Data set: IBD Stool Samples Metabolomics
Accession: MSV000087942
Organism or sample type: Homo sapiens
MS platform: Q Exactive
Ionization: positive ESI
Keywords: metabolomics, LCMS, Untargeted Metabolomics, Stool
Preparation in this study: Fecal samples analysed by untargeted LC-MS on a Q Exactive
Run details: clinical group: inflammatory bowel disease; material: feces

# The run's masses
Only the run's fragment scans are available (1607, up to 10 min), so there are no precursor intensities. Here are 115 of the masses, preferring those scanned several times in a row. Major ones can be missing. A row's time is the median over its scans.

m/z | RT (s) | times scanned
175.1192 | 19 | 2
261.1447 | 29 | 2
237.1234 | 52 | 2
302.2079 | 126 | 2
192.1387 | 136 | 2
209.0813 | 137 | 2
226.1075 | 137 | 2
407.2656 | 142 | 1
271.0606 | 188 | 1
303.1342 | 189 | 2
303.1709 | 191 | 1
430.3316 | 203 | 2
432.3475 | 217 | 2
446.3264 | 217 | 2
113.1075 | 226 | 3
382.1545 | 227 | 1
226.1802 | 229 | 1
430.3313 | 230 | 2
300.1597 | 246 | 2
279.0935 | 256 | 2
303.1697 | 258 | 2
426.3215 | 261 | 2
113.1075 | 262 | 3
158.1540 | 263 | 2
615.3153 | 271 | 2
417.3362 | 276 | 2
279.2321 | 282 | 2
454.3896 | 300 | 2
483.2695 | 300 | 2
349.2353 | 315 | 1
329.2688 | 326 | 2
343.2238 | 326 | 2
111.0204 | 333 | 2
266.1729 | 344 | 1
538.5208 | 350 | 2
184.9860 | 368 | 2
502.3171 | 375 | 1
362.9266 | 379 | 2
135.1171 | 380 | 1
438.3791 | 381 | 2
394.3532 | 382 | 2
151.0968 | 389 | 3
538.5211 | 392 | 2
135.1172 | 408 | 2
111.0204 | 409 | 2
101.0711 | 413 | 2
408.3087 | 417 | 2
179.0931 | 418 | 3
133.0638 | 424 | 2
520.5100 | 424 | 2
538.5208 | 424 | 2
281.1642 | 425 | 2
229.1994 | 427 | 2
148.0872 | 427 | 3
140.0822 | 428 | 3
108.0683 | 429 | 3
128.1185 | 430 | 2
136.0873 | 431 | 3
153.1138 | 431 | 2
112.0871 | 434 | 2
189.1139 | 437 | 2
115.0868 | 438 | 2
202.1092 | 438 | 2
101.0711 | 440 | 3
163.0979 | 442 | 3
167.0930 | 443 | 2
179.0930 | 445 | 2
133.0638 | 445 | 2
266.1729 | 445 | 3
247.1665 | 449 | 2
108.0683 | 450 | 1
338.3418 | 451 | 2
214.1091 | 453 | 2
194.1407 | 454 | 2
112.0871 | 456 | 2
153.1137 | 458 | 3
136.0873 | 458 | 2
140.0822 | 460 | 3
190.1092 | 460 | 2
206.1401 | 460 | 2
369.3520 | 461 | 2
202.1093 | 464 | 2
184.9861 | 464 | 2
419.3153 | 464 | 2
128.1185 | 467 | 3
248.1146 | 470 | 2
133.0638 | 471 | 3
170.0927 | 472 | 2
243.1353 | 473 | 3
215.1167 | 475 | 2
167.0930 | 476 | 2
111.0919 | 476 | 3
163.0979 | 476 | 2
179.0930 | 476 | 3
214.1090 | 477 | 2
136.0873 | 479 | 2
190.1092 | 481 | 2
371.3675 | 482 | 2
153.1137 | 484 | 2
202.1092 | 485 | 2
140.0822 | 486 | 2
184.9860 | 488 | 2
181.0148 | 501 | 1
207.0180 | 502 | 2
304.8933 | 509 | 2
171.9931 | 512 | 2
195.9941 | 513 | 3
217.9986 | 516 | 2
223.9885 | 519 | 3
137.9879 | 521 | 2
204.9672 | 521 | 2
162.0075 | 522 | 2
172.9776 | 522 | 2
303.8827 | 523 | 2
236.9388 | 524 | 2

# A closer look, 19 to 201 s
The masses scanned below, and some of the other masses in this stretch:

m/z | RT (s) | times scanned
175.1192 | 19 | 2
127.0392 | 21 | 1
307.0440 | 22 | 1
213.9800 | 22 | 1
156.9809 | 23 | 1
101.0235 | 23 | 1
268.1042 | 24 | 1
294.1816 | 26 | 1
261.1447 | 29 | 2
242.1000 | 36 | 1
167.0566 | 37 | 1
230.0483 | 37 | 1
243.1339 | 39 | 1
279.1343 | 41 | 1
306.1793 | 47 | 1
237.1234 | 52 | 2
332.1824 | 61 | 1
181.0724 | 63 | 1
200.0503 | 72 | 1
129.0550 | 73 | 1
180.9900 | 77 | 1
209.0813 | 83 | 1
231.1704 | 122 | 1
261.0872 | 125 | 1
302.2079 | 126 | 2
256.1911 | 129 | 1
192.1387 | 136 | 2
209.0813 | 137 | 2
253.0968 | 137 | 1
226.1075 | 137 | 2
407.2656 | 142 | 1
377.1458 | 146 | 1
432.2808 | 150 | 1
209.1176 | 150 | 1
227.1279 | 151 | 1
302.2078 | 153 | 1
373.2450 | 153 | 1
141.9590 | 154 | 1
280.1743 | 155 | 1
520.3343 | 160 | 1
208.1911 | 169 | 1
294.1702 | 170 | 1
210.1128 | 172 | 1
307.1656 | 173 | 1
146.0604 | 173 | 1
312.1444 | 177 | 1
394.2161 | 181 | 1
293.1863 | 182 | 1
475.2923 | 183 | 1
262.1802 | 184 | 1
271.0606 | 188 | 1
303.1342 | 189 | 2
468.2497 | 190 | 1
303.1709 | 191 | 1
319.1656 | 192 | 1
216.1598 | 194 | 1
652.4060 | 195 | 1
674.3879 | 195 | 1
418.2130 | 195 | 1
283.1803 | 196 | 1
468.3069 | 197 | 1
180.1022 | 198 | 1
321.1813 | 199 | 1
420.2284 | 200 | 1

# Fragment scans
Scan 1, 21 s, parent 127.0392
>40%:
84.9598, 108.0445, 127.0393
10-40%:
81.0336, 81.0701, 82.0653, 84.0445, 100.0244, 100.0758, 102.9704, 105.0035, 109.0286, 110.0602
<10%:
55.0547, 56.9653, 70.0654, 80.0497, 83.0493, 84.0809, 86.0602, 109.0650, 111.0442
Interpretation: Mass differences fit H2O to 109.0286, CO2 to 83.0493, CH2O2 to 81.0336. By mass alone: 111.0442 C6H7O2+, 109.0286 C6H5O2+, 83.0493 C5H7O+, 81.0336 C5H5O+, 55.0547 C4H7+.

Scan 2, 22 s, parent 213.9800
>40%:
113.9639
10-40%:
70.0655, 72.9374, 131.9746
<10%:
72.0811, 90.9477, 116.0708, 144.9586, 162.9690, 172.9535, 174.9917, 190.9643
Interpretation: Reads as inorganic or metal-containing ion.

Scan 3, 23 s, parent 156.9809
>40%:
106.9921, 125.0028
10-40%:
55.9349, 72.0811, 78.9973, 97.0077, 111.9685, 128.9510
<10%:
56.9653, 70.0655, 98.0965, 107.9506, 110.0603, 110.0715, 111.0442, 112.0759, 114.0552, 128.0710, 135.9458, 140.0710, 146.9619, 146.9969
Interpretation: No annotation.

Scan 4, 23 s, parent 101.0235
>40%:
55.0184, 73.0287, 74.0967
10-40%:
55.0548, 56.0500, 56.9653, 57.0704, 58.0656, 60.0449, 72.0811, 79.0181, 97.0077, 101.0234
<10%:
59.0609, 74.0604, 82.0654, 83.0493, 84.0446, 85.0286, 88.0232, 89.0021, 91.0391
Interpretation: Best ion formula, uncertain: C4H5O3+. This spectrum alone may not be enough to confirm it.

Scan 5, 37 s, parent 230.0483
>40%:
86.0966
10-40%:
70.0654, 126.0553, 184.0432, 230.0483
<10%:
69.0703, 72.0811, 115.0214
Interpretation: Composition C9H12NO4S+; not identified further. A better scan would help confirm this.

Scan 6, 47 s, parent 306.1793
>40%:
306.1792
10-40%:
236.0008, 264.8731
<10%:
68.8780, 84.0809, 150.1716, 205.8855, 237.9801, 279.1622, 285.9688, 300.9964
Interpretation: Composition C14H25N3NaO3+; not identified further. Another ion of the same compound would help confirm this.

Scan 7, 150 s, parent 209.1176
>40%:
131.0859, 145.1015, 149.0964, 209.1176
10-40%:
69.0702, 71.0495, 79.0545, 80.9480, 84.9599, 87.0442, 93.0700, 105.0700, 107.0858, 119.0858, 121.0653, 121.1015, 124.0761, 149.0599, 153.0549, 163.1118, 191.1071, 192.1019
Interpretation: Composition C12H17O3+; not identified further.
Assigned peaks: m/z 69.0702 C5H9+ (loss of C7H8O3) | m/z 71.0495 C4H7O+ (loss of C8H10O2) | m/z 79.0545 C6H7+ (loss of C6H10O3) | m/z 87.0442 C4H7O2+ (loss of C8H10O) | m/z 93.0700 C7H9+ (loss of C5H8O3) | m/z 105.0700 C8H9+ (loss of C4H8O3) | m/z 107.0858 C8H11+ (loss of C4H6O3) | m/z 119.0858 C9H11+ (loss of C3H6O3) | m/z 121.0653 C8H9O+ (loss of C4H8O2) | m/z 121.1015 C9H13+ (loss of C3H4O3) | m/z 131.0859 C10H11+ (loss of C2H6O3) | m/z 145.1015 C11H13+ (loss of CH2O2 + H2O) | m/z 149.0599 C9H9O2+ (loss of C3H8O) | m/z 149.0964 C10H13O+ (loss of C2H4O2) | m/z 153.0549 C8H9O3+ (loss of C4H8) | m/z 163.1118 C11H15O+ (loss of CH2O2) | m/z 191.1071 C12H15O2+ (loss of H2O) | m/z 209.1176 C12H17O3+ (precursor)

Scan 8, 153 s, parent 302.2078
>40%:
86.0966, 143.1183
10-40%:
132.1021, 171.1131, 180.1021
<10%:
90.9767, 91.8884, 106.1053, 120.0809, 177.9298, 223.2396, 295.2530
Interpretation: C14H28N3O4+; most likely C14H27N3O4 as [M+H]+. No structure assigned.
Assigned peaks: m/z 86.0966 C5H12N+ | m/z 120.0809 C8H10N+ | m/z 132.1021 C6H14NO2+ (loss of C8H14N2O2) | m/z 143.1183 C7H15N2O+ (loss of C7H13NO3) | m/z 171.1131 C8H15N2O2+ (loss of C6H13NO2)
Structure candidates for C14H27N3O4 [M+H]+, most likely first: Gly-Ile-Ile, CCC(C)C(NC(=O)C(NC(=O)CN)C(C)CC)C(=O)O 0.07 | Gly-Leu-Ile, CCC(C)C(NC(=O)C(CC(C)C)NC(=O)CN)C(=O)O 0.04 | Gly-Ile-Leu, CCC(C)C(NC(=O)CN)C(=O)NC(CC(C)C)C(=O)O 0.03 | not listed 0.86

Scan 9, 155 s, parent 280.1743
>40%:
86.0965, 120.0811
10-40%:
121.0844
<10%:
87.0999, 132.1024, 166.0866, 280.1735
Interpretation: Best ion formula, uncertain: C15H23N2O3+. The selected precursor is its M+1 isotope peak.

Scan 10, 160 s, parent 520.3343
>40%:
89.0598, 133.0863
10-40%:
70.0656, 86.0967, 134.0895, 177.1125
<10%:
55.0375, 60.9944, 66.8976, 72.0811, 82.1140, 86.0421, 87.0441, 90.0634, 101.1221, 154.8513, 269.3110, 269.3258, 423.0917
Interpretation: C22H46O12, seen as [M+NH4]+; assigned to undecaethylene glycol, OCCOCCOCCOCCOCCOCCOCCOCCOCCOCCOCCO. Likely class: Organooxygen compounds.
Assigned peaks: m/z 87.0441 C4H7O2+ | m/z 89.0598 C4H9O2+ from *CCOCCO | m/z 133.0863 C6H13O3+ from *CCOCCOCCO | m/z 177.1125 C8H17O4+ from *CCOCCOCCOCCO
Structure candidates for C22H46O12 [M+NH4]+, most likely first: undecaethylene glycol, OCCOCCOCCOCCOCCOCCOCCOCCOCCOCCOCCO 0.91 | not listed 0.09

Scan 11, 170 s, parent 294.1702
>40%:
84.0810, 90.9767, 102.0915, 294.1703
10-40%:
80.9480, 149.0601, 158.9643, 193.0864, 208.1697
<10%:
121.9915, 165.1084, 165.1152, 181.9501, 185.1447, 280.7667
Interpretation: Composition C16H24NO4+; not identified further. A better scan would help confirm this.
Assigned peaks: m/z 84.0810 C5H10N+ | m/z 102.0915 C5H12NO+ (loss of C11H12O3) | m/z 149.0601 C9H9O2+ (loss of C7H15NO2) | m/z 193.0864 C11H13O3+ (loss of C5H11NO) | m/z 208.1697 C13H22NO+ (loss of C3H2O3) | m/z 294.1703 C16H24NO4+ (precursor)

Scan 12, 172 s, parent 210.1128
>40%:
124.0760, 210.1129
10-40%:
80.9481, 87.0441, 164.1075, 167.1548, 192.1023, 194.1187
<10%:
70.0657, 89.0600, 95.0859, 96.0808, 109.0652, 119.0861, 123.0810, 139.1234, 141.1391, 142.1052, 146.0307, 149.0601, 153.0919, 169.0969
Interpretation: Composition C11H16NO3+; not identified further.
Assigned peaks: m/z 70.0657 C4H8N+ (loss of C7H8O3) | m/z 87.0441 C4H7O2+ (loss of C7H9NO) | m/z 95.0859 C7H11+ (loss of C4H5NO3) | m/z 96.0808 C6H10N+ (loss of C5H6O3) | m/z 109.0652 C7H9O+ (loss of C4H7NO2) | m/z 119.0861 C9H11+ (loss of C2H5NO3) | m/z 123.0810 C8H11O+ (loss of C3H5NO2) | m/z 124.0760 C7H10NO+ (loss of C4H6O2) | m/z 149.0601 C9H9O2+ (loss of C2H7NO) | m/z 153.0919 C9H13O2+ (loss of C2H3NO) | m/z 164.1075 C10H14NO+ (loss of CH2O2) | m/z 192.1023 C11H14NO2+ (loss of H2O) | m/z 210.1129 C11H16NO3+ (precursor)

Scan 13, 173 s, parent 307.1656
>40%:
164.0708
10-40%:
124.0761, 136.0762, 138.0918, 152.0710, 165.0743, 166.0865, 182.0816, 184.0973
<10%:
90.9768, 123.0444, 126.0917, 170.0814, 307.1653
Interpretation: Composition C16H23N2O4+; not identified further.
Assigned peaks: m/z 123.0444 C7H7O2+ (loss of C9H16N2O2) | m/z 124.0761 C7H10NO+ (loss of C9H13NO3) | m/z 126.0917 C7H12NO+ (loss of C9H11NO3) | m/z 136.0762 C8H10NO+ (loss of C8H13NO3) | m/z 138.0918 C8H12NO+ (loss of C8H11NO3) | m/z 152.0710 C8H10NO2+ (loss of C8H13NO2) | m/z 164.0708 C9H10NO2+ (loss of C7H13NO2) | m/z 166.0865 C9H12NO2+ (loss of C7H11NO2) | m/z 170.0814 C8H12NO3+ (loss of C8H11NO) | m/z 182.0816 C9H12NO3+ (loss of C7H11NO) | m/z 184.0973 C9H14NO3+ (loss of C7H9NO) | m/z 307.1653 C16H23N2O4+ (precursor)

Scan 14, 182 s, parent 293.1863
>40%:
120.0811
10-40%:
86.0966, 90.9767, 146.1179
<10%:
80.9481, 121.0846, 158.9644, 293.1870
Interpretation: C16H25N2O3+; most likely C16H24N2O3 as [M+H]+. No structure assigned. Likely class: Carboxylic acids and derivatives.
Assigned peaks: m/z 86.0966 C5H12N+ | m/z 120.0811 C8H10N+ (loss of C8H15NO3) | m/z 146.1179 C7H16NO2+ (loss of C9H9NO) | m/z 293.1870 C16H25N2O3+ (precursor)
Structure candidates for C16H24N2O3 [M+H]+, most likely first: COC(=O)C(CC(C)C)NC(=O)C(N)Cc1ccccc1 0.46 | COC(=O)C(Cc1ccccc1)NC(=O)C(N)CC(C)C 0.07 | CCC(C)C(NC(=O)C(N)Cc1ccccc1)C(=O)OC (in silico) 0.03 | not listed 0.44

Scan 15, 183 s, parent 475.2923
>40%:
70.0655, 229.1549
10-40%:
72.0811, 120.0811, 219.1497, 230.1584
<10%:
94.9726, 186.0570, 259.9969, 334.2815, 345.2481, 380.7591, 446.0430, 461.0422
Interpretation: C25H39N4O5+; most likely C25H38N4O5 as [M+H]+. No structure assigned. Likely class: Polypeptides.
Assigned peaks: m/z 70.0655 C4H8N+ | m/z 72.0811 C4H10N+ | m/z 120.0811 C8H10N+ | m/z 219.1497 C13H19N2O+ | m/z 229.1549 C11H21N2O3+
Structure candidates for C25H38N4O5 [M+H]+, most likely first: CCC(C)C(NC(=O)C1CCCN1C(=O)C(Cc1ccccc1)NC(=O)C(N)C(C)C)C(=O)O (in silico) 0.08 | CC(C)CC(NC(=O)C1CCCN1C(=O)C(Cc1ccccc1)NC(=O)C(N)C(C)C)C(=O)O (in silico) 0.07 | not listed 0.85

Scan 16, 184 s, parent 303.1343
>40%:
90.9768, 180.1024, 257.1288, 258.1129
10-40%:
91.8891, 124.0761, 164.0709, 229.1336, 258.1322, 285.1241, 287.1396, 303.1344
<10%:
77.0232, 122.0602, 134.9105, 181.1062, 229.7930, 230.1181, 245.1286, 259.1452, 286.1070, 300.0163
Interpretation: C16H19N2O4+; most likely C16H18N2O4 as [M+H]+. No structure assigned.
Assigned peaks: m/z 77.0232 C2H5O3+ | m/z 122.0602 C7H8NO+ (loss of C9H11NO3) | m/z 124.0761 C7H10NO+ (loss of C9H9NO3) | m/z 164.0709 C9H10NO2+ (loss of C7H9NO2) | m/z 180.1024 C10H14NO2+ (loss of C6H5NO2) | m/z 229.1336 C14H17N2O+ (loss of C2H2O3) | m/z 230.1181 C14H16NO2+ (loss of C2H3NO2) | m/z 245.1286 C14H17N2O2+ (loss of C2H2O2) | m/z 257.1288 C15H17N2O2+ (loss of CH2O2) | m/z 258.1129 C15H16NO3+ (loss of CH3NO) | m/z 259.1452 C15H19N2O2+ (loss of CO2) | m/z 285.1241 C16H17N2O3+ (loss of H2O) | m/z 286.1070 C16H16NO4+ (loss of NH3) | m/z 303.1344 C16H19N2O4+ (precursor)

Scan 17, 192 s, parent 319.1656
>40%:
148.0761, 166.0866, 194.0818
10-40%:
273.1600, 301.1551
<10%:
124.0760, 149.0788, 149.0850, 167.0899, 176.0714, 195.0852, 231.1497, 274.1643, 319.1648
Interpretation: C17H23N2O4+; most likely C17H22N2O4 as [M+H]+. No structure assigned.
Assigned peaks: m/z 148.0761 C9H10NO+ (loss of C8H13NO3) | m/z 166.0866 C9H12NO2+ (loss of C8H11NO2) | m/z 194.0818 C10H12NO3+ (loss of C7H11NO) | m/z 273.1600 C16H21N2O2+ (loss of CH2O2) | m/z 301.1551 C17H21N2O3+ (loss of H2O) | m/z 319.1648 C17H23N2O4+ (precursor)

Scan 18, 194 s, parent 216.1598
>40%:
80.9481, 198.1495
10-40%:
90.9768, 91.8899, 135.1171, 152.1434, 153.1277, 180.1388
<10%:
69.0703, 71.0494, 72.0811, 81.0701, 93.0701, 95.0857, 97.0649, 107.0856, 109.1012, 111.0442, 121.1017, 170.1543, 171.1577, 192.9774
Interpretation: Composition C11H22NO3+; not identified further.
Assigned peaks: m/z 69.0703 C5H9+ (loss of C6H13NO3) | m/z 71.0494 C4H7O+ (loss of C7H15NO2) | m/z 72.0811 C4H10N+ (loss of C7H12O3) | m/z 81.0701 C6H9+ (loss of C5H13NO3) | m/z 93.0701 C7H9+ | m/z 95.0857 C7H11+ (loss of C4H11NO3) | m/z 97.0649 C6H9O+ (loss of C5H13NO2) | m/z 107.0856 C8H11+ | m/z 109.1012 C8H13+ (loss of C3H9NO3) | m/z 111.0442 C6H7O2+ | m/z 121.1017 C9H13+ | m/z 135.1171 C10H15+ | m/z 152.1434 C10H18N+ (loss of CH2O2 + H2O) | m/z 153.1277 C10H17O+ (loss of CH5NO2) | m/z 170.1543 C10H20NO+ (loss of CH2O2) | m/z 180.1388 C11H18NO+ (loss of 2 H2O) | m/z 198.1495 C11H20NO2+ (loss of H2O)

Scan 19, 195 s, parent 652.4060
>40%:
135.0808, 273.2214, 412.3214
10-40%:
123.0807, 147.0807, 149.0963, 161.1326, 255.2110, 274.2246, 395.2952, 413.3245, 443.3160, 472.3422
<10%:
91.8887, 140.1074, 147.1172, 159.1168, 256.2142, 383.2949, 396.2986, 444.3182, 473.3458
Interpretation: Mass differences fit C6H12O6 to 472.3422. By mass alone: 161.1326 C12H17+, 159.1168 C12H15+, 149.0963 C10H13O+, 147.1172 C11H15+, 140.1074 C8H14NO+, 135.0808 C9H11O+, 123.0807 C8H11O+.

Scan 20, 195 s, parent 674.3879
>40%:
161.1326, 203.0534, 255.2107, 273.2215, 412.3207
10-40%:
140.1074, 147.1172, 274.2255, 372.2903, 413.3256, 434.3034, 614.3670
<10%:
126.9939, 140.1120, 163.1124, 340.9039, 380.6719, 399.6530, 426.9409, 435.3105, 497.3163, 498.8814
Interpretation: Mass differences fit C2H4O2 to 614.3670. By mass alone: 163.1124 C11H15O+, 161.1326 C12H17+, 147.1172 C11H15+, 140.1074 C8H14NO+.

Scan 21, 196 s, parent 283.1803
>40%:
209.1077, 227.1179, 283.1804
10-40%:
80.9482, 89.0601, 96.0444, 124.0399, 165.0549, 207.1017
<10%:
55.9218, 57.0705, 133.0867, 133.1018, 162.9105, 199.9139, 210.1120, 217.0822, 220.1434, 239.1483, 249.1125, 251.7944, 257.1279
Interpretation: Mass differences fit C4H8 to 227.1179. By mass alone: 133.1018 C10H13+, 96.0444 C5H6NO+, 89.0601 C4H9O2+. Ranked ion formulas (unconfirmed): C18H23N2O+, score 0.35.

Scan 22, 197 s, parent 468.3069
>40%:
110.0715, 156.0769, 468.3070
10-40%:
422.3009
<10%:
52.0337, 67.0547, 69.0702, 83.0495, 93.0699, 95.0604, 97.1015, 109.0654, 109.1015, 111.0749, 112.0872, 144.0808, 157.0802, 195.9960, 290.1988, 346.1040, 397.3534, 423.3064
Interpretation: C24H42N3O6+; most likely C24H41N3O6 as [M+H]+. No structure assigned.
Assigned peaks: m/z 67.0547 C5H7+ | m/z 83.0495 C5H7O+ | m/z 93.0699 C7H9+ | m/z 95.0604 C5H7N2+ | m/z 97.1015 C7H13+ | m/z 109.1015 C8H13+ | m/z 110.0715 C5H8N3+ | m/z 112.0872 C5H10N3+ | m/z 156.0769 C6H10N3O2+ | m/z 422.3009 C23H40N3O4+ (loss of CH2O2) | m/z 468.3070 C24H42N3O6+ (precursor)

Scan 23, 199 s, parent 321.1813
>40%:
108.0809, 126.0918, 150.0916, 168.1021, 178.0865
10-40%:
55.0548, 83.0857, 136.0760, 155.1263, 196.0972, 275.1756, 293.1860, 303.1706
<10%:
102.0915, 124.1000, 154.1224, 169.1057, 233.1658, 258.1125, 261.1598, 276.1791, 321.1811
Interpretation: C17H25N2O4+; most likely C17H24N2O4 as [M+H]+. No structure assigned.
Assigned peaks: m/z 55.0548 C4H7+ | m/z 83.0857 C6H11+ | m/z 102.0915 C5H12NO+ | m/z 108.0809 C7H10N+ | m/z 126.0918 C7H12NO+ (loss of C10H13NO3) | m/z 136.0760 C8H10NO+ (loss of C9H15NO3) | m/z 150.0916 C9H12NO+ (loss of C8H13NO3) | m/z 154.1224 C9H16NO+ (loss of C8H9NO3) | m/z 168.1021 C9H14NO2+ (loss of C8H11NO2) | m/z 178.0865 C10H12NO2+ (loss of C7H13NO2) | m/z 196.0972 C10H14NO3+ (loss of C7H11NO) | m/z 233.1658 C14H21N2O+ (loss of C3H4O3) | m/z 258.1125 C15H16NO3+ | m/z 261.1598 C15H21N2O2+ (loss of C2H4O2) | m/z 275.1756 C16H23N2O2+ (loss of CH2O2) | m/z 293.1860 C16H25N2O3+ (loss of CO) | m/z 303.1706 C17H23N2O3+ (loss of H2O) | m/z 321.1811 C17H25N2O4+ (precursor)

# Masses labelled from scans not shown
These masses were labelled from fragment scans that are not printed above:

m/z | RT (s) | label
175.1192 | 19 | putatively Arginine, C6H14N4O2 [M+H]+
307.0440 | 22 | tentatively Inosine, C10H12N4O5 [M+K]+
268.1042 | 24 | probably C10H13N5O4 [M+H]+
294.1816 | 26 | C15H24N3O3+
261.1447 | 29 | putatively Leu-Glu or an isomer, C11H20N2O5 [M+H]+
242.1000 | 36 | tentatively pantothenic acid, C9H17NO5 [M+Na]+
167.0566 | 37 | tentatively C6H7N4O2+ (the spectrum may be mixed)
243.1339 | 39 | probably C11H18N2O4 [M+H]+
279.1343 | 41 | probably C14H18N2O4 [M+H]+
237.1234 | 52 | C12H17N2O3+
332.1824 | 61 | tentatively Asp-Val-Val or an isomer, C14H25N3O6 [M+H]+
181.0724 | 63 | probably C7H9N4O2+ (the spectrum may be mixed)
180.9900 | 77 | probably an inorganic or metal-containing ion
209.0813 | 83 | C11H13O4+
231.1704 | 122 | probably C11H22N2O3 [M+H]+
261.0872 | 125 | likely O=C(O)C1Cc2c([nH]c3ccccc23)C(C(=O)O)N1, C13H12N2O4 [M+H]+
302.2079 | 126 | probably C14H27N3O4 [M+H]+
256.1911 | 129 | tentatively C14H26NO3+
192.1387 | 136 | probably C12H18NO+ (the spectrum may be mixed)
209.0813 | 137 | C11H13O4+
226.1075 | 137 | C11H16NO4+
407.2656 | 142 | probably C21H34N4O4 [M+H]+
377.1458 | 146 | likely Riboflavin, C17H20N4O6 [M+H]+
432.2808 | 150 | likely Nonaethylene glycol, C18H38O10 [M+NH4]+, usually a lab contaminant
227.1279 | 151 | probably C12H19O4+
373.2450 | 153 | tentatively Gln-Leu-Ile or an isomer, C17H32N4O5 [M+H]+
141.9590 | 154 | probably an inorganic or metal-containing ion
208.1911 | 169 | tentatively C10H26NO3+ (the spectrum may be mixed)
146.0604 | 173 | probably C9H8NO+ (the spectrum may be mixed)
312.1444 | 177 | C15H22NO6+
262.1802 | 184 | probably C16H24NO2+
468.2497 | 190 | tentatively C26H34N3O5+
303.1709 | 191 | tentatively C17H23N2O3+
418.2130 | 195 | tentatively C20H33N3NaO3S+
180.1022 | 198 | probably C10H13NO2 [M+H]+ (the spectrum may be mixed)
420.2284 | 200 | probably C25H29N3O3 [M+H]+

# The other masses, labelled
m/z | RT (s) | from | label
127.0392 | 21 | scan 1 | unknown
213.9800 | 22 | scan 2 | probably an inorganic or metal-containing ion
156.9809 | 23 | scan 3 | unknown
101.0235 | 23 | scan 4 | tentatively C4H5O3+
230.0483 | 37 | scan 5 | probably C9H12NO4S+
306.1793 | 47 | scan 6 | probably C14H25N3NaO3+
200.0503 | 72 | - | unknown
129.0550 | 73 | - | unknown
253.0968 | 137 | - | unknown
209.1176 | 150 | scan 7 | C12H17O3+
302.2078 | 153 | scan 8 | probably C14H27N3O4 [M+H]+
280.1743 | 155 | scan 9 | perhaps an isotope peak of C15H23N2O3+
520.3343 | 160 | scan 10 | undecaethylene glycol, C22H46O12 [M+NH4]+, usually a lab contaminant
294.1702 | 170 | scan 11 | probably C16H24NO4+
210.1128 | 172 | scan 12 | C11H16NO3+
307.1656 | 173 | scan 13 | C16H23N2O4+
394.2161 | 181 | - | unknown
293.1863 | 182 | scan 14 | probably C16H24N2O3 [M+H]+
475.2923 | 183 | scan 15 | probably C25H38N4O5 [M+H]+
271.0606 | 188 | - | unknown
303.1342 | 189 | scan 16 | probably C16H18N2O4 [M+H]+
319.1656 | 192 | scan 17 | probably C17H22N2O4 [M+H]+
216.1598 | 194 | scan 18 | C11H22NO3+
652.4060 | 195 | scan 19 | unknown
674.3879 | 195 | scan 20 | unknown
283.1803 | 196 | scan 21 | unknown
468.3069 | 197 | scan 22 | probably C24H41N3O6 [M+H]+
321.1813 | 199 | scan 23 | probably C17H24N2O4 [M+H]+